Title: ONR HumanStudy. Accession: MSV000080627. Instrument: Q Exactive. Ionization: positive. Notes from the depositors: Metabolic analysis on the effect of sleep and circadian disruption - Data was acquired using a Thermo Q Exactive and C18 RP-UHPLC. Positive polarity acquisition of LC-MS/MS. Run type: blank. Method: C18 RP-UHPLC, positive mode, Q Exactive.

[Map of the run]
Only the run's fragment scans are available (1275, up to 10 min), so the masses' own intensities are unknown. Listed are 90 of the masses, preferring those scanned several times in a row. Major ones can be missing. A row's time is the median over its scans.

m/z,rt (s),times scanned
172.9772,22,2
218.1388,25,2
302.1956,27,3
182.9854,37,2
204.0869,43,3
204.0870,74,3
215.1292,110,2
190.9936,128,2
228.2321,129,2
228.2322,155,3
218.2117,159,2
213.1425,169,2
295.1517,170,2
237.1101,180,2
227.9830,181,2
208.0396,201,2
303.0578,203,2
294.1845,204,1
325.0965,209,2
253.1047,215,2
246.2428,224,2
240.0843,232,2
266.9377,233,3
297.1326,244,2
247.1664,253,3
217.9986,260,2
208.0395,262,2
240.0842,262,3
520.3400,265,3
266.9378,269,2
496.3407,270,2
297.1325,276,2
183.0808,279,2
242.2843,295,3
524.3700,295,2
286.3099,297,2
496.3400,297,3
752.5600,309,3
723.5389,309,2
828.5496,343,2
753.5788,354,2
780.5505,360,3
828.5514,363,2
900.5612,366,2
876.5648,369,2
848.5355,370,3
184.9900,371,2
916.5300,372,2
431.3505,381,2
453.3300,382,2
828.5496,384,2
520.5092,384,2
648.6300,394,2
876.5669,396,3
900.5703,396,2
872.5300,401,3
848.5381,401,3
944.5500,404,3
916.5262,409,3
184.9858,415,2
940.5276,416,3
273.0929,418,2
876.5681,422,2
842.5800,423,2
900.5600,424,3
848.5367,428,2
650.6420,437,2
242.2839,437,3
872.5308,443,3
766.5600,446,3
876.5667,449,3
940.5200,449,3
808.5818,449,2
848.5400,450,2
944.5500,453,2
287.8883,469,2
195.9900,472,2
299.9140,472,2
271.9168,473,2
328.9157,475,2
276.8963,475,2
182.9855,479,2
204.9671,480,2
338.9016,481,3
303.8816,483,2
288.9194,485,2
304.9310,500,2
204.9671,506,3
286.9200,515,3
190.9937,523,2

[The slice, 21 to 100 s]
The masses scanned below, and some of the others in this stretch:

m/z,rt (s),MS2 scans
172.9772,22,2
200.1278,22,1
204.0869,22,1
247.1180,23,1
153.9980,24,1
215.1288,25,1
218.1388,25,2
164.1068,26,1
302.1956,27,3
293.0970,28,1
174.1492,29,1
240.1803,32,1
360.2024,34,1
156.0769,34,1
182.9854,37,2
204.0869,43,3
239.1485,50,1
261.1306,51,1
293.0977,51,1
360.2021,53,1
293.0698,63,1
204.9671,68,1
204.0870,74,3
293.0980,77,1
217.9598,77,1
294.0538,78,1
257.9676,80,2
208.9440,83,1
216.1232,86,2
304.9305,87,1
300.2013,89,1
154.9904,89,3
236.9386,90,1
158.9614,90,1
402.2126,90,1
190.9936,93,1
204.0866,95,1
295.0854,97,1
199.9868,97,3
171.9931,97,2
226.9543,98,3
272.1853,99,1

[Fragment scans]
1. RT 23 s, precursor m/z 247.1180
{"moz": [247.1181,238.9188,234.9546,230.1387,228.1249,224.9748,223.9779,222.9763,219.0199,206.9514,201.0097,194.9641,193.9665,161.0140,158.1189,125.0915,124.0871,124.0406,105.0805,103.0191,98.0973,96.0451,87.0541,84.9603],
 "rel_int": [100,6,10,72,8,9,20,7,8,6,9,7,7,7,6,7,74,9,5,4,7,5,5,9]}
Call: No formula scored well. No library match.

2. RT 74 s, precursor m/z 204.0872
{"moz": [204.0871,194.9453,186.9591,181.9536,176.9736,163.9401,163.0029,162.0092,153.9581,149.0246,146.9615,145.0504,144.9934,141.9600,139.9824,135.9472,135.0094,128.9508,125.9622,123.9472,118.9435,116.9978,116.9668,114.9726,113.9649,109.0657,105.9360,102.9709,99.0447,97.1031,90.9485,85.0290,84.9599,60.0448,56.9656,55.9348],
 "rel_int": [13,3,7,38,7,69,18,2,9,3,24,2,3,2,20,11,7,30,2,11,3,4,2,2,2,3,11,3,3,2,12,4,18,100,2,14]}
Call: Tentative composition C8H14NO5+. The call may need more than this one scan. Much of the strong signal is not assigned to this ion.

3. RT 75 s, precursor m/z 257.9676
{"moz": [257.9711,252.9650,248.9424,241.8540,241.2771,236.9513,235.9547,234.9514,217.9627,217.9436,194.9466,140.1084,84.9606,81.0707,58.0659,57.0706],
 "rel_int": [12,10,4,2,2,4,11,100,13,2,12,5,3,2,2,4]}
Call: Reads as inorganic or metal-containing ion.

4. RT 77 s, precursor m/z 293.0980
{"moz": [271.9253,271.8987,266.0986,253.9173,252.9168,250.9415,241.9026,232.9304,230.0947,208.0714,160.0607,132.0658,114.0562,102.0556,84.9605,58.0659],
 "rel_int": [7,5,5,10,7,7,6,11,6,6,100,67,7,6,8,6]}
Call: [M+H]+ of C10H16N2O8, probably EDTA, O=C(O)CN(CCN(CC(=O)O)CC(=O)O)CC(=O)O. Class: Carboxylic acids and derivatives. This scan alone may not settle the call.
Annotated peaks:
160.0607 C6H10NO4+
132.0658 C5H10NO3+
102.0556 C4H8NO2+
58.0659 C3H8N+
Ranked candidates for C10H16N2O8 [M+H]+:
88% EDTA, O=C(O)CN(CCN(CC(=O)O)CC(=O)O)CC(=O)O
12% other

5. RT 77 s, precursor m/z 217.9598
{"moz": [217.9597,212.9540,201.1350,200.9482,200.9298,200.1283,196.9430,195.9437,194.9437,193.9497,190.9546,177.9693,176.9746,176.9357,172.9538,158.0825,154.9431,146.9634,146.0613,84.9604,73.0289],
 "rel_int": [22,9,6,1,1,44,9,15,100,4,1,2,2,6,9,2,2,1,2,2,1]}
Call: Reads as inorganic or metal-containing ion.

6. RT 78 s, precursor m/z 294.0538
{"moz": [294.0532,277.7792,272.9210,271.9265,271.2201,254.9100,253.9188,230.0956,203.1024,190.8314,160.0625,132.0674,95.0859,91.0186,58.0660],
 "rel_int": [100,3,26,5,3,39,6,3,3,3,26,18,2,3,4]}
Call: Reads as inorganic or metal-containing ion. This scan alone may not settle the call.

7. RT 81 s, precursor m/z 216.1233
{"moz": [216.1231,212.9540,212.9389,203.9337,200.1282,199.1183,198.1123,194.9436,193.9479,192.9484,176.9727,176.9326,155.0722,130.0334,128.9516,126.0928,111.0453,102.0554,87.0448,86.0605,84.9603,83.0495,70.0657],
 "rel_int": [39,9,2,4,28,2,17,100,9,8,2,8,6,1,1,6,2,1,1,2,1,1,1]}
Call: Tentative composition C10H18NO4+. This scan alone may not settle the call. Much of the strong signal is not assigned to this ion.

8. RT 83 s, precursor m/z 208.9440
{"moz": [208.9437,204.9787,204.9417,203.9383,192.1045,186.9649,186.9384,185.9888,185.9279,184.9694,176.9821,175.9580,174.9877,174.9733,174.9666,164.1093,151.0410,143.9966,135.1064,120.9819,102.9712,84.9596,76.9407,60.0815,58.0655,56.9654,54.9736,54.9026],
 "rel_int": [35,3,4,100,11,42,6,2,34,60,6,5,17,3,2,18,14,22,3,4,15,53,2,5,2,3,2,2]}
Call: Reads as inorganic or metal-containing ion.

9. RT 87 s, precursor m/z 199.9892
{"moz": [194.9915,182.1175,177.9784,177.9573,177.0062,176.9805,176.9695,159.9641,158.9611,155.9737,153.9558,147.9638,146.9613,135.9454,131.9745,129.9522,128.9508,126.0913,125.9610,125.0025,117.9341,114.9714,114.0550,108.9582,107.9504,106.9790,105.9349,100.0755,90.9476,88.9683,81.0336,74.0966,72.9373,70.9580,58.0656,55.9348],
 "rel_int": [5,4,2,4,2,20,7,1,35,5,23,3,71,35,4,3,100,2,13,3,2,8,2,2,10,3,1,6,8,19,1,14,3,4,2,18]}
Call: Reads as inorganic or metal-containing ion.

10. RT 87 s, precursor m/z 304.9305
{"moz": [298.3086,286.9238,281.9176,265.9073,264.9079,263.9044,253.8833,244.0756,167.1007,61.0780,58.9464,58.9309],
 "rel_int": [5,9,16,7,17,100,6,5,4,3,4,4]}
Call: Reads as inorganic or metal-containing ion.

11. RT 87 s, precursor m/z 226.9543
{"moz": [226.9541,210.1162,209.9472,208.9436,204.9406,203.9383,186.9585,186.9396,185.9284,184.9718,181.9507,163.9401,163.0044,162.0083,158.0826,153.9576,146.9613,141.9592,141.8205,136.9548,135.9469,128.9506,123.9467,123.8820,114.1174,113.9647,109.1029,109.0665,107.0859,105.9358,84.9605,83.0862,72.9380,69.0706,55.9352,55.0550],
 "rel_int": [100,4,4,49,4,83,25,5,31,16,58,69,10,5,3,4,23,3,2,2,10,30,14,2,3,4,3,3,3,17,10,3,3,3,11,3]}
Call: Reads as salt cluster ion.

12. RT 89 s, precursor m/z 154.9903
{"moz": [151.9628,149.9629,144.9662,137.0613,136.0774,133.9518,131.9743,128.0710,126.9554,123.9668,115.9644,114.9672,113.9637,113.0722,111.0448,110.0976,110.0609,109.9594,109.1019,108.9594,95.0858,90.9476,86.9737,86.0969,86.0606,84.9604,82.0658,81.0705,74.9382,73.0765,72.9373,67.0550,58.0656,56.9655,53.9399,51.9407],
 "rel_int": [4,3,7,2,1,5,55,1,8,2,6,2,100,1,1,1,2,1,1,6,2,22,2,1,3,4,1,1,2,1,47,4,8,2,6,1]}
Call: Reads as inorganic or metal-containing ion.

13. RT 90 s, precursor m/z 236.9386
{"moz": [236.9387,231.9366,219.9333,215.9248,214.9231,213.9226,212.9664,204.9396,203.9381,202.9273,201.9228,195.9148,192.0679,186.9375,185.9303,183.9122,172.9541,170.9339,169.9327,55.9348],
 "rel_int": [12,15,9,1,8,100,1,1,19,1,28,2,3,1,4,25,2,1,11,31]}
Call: Reads as inorganic or metal-containing ion.

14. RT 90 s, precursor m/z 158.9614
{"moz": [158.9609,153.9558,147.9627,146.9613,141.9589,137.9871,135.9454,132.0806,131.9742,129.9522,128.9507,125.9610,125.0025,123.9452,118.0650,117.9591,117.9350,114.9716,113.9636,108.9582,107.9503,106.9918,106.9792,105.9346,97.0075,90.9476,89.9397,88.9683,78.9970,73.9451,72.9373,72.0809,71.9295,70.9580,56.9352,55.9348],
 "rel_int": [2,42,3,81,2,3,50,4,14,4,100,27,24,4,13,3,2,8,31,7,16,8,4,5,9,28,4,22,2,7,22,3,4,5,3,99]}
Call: Reads as salt cluster ion.

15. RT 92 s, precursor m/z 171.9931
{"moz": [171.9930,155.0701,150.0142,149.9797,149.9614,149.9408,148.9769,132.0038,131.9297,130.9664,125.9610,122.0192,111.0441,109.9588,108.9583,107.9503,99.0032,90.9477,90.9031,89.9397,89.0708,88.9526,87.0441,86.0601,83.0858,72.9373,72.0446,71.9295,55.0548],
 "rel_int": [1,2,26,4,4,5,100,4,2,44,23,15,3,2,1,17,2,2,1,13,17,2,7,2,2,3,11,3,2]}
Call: Reads as inorganic or metal-containing ion.

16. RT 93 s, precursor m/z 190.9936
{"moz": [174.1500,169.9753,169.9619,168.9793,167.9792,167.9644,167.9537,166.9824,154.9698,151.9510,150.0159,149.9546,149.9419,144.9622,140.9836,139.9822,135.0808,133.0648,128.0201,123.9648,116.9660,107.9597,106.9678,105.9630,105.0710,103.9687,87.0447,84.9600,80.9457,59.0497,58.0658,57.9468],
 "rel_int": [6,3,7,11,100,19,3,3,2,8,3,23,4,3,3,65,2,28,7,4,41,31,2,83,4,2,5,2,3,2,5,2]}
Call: Reads as inorganic or metal-containing ion.

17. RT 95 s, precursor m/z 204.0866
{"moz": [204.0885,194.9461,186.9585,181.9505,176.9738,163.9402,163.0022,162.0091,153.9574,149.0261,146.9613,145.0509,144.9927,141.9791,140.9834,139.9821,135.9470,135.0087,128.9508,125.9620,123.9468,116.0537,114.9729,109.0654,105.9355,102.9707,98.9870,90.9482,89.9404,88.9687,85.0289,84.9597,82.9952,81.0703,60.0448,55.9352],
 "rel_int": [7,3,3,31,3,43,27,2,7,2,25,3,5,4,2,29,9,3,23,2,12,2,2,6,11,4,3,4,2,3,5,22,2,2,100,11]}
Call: Tentative composition C8H14NO5+. The call may need more than this one scan. Much of the strong signal is not assigned to this ion.

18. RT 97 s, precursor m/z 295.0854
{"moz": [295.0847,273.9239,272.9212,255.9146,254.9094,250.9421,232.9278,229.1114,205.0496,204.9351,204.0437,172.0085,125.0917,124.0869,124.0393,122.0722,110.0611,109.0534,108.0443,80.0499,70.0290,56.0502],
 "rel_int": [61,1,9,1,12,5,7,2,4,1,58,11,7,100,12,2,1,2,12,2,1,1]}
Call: Likely formula C12H14N4O3S ([M+H]+, ion C12H15N4O3S+).
Annotated peaks:
295.0847 C12H15N4O3S+ precursor
204.0437 C6H10N3O3S+ (C6H5N lost)
124.0869 C6H10N3+
124.0393 C6H6NO2+
108.0443 C6H6NO+
Ranked candidates for C12H14N4O3S [M+H]+:
17% Cc1cc(C)nc(NS(=O)(=O)c2ccc(N)c(O)c2)n1
16% Cc1cc(C)nc(NS(=O)(=O)c2ccc(O)c(N)c2)n1
4% Cc1cc(NS(=O)(=O)c2ccc(N)c(O)c2)nc(C)n1 (in silico)
63% other

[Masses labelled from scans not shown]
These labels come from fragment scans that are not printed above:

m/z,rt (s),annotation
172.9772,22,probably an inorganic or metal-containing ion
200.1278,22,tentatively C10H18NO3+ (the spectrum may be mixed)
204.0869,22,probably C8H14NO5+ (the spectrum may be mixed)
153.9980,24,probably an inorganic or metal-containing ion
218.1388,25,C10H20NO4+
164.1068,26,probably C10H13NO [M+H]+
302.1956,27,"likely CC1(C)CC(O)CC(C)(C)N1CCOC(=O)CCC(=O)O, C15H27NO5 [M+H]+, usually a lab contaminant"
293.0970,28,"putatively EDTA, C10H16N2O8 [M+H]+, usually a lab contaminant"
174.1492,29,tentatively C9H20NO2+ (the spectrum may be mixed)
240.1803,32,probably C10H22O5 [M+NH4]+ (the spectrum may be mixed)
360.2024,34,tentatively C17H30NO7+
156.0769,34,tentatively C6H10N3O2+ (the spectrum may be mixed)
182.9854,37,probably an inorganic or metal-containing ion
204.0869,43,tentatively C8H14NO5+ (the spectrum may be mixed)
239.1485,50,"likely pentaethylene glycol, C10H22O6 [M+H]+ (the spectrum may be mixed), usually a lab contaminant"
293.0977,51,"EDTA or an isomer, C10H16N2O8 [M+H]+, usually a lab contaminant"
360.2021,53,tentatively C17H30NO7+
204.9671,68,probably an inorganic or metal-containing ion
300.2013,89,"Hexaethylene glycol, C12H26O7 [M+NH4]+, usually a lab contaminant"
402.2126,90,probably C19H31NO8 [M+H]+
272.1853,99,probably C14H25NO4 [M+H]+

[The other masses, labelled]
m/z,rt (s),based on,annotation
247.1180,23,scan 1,unknown
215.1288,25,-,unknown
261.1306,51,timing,"probably [M+Na]+ of the molecule that gives 239.1485 (likely pentaethylene glycol), usually a lab contaminant"
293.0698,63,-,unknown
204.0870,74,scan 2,tentatively C8H14NO5+ (the spectrum may be mixed)
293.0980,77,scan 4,"likely EDTA, C10H16N2O8 [M+H]+, usually a lab contaminant"
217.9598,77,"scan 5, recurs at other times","probably an inorganic or metal-containing ion (perhaps background, or a peak's tail)"
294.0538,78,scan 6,probably an inorganic or metal-containing ion
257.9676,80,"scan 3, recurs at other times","probably an inorganic or metal-containing ion (perhaps background, or a peak's tail)"
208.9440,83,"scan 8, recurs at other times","probably an inorganic or metal-containing ion (perhaps background, or a peak's tail)"
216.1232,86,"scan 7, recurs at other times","tentatively C10H18NO4+ (the spectrum may be mixed) (perhaps background, or a peak's tail)"
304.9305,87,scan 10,probably an inorganic or metal-containing ion
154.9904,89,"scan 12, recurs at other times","probably an inorganic or metal-containing ion (perhaps background, or a peak's tail)"
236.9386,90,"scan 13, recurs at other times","probably an inorganic or metal-containing ion (perhaps background, or a peak's tail)"
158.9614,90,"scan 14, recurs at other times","probably a salt cluster ion (perhaps background, or a peak's tail)"
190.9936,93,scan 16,probably an inorganic or metal-containing ion
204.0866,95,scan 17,tentatively C8H14NO5+ (the spectrum may be mixed)
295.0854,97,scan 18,probably C12H14N4O3S [M+H]+
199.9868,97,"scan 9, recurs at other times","probably an inorganic or metal-containing ion (perhaps background, or a peak's tail)"
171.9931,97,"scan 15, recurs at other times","probably an inorganic or metal-containing ion (perhaps background, or a peak's tail)"
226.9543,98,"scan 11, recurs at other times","probably a salt cluster ion (perhaps background, or a peak's tail)"

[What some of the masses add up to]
- At 50 s, 2 masses probably come from one molecule, likely pentaethylene glycol (C10H22O6), usually a lab contaminant: 239.1485 [M+H]+ and 261.1306 [M+Na]+.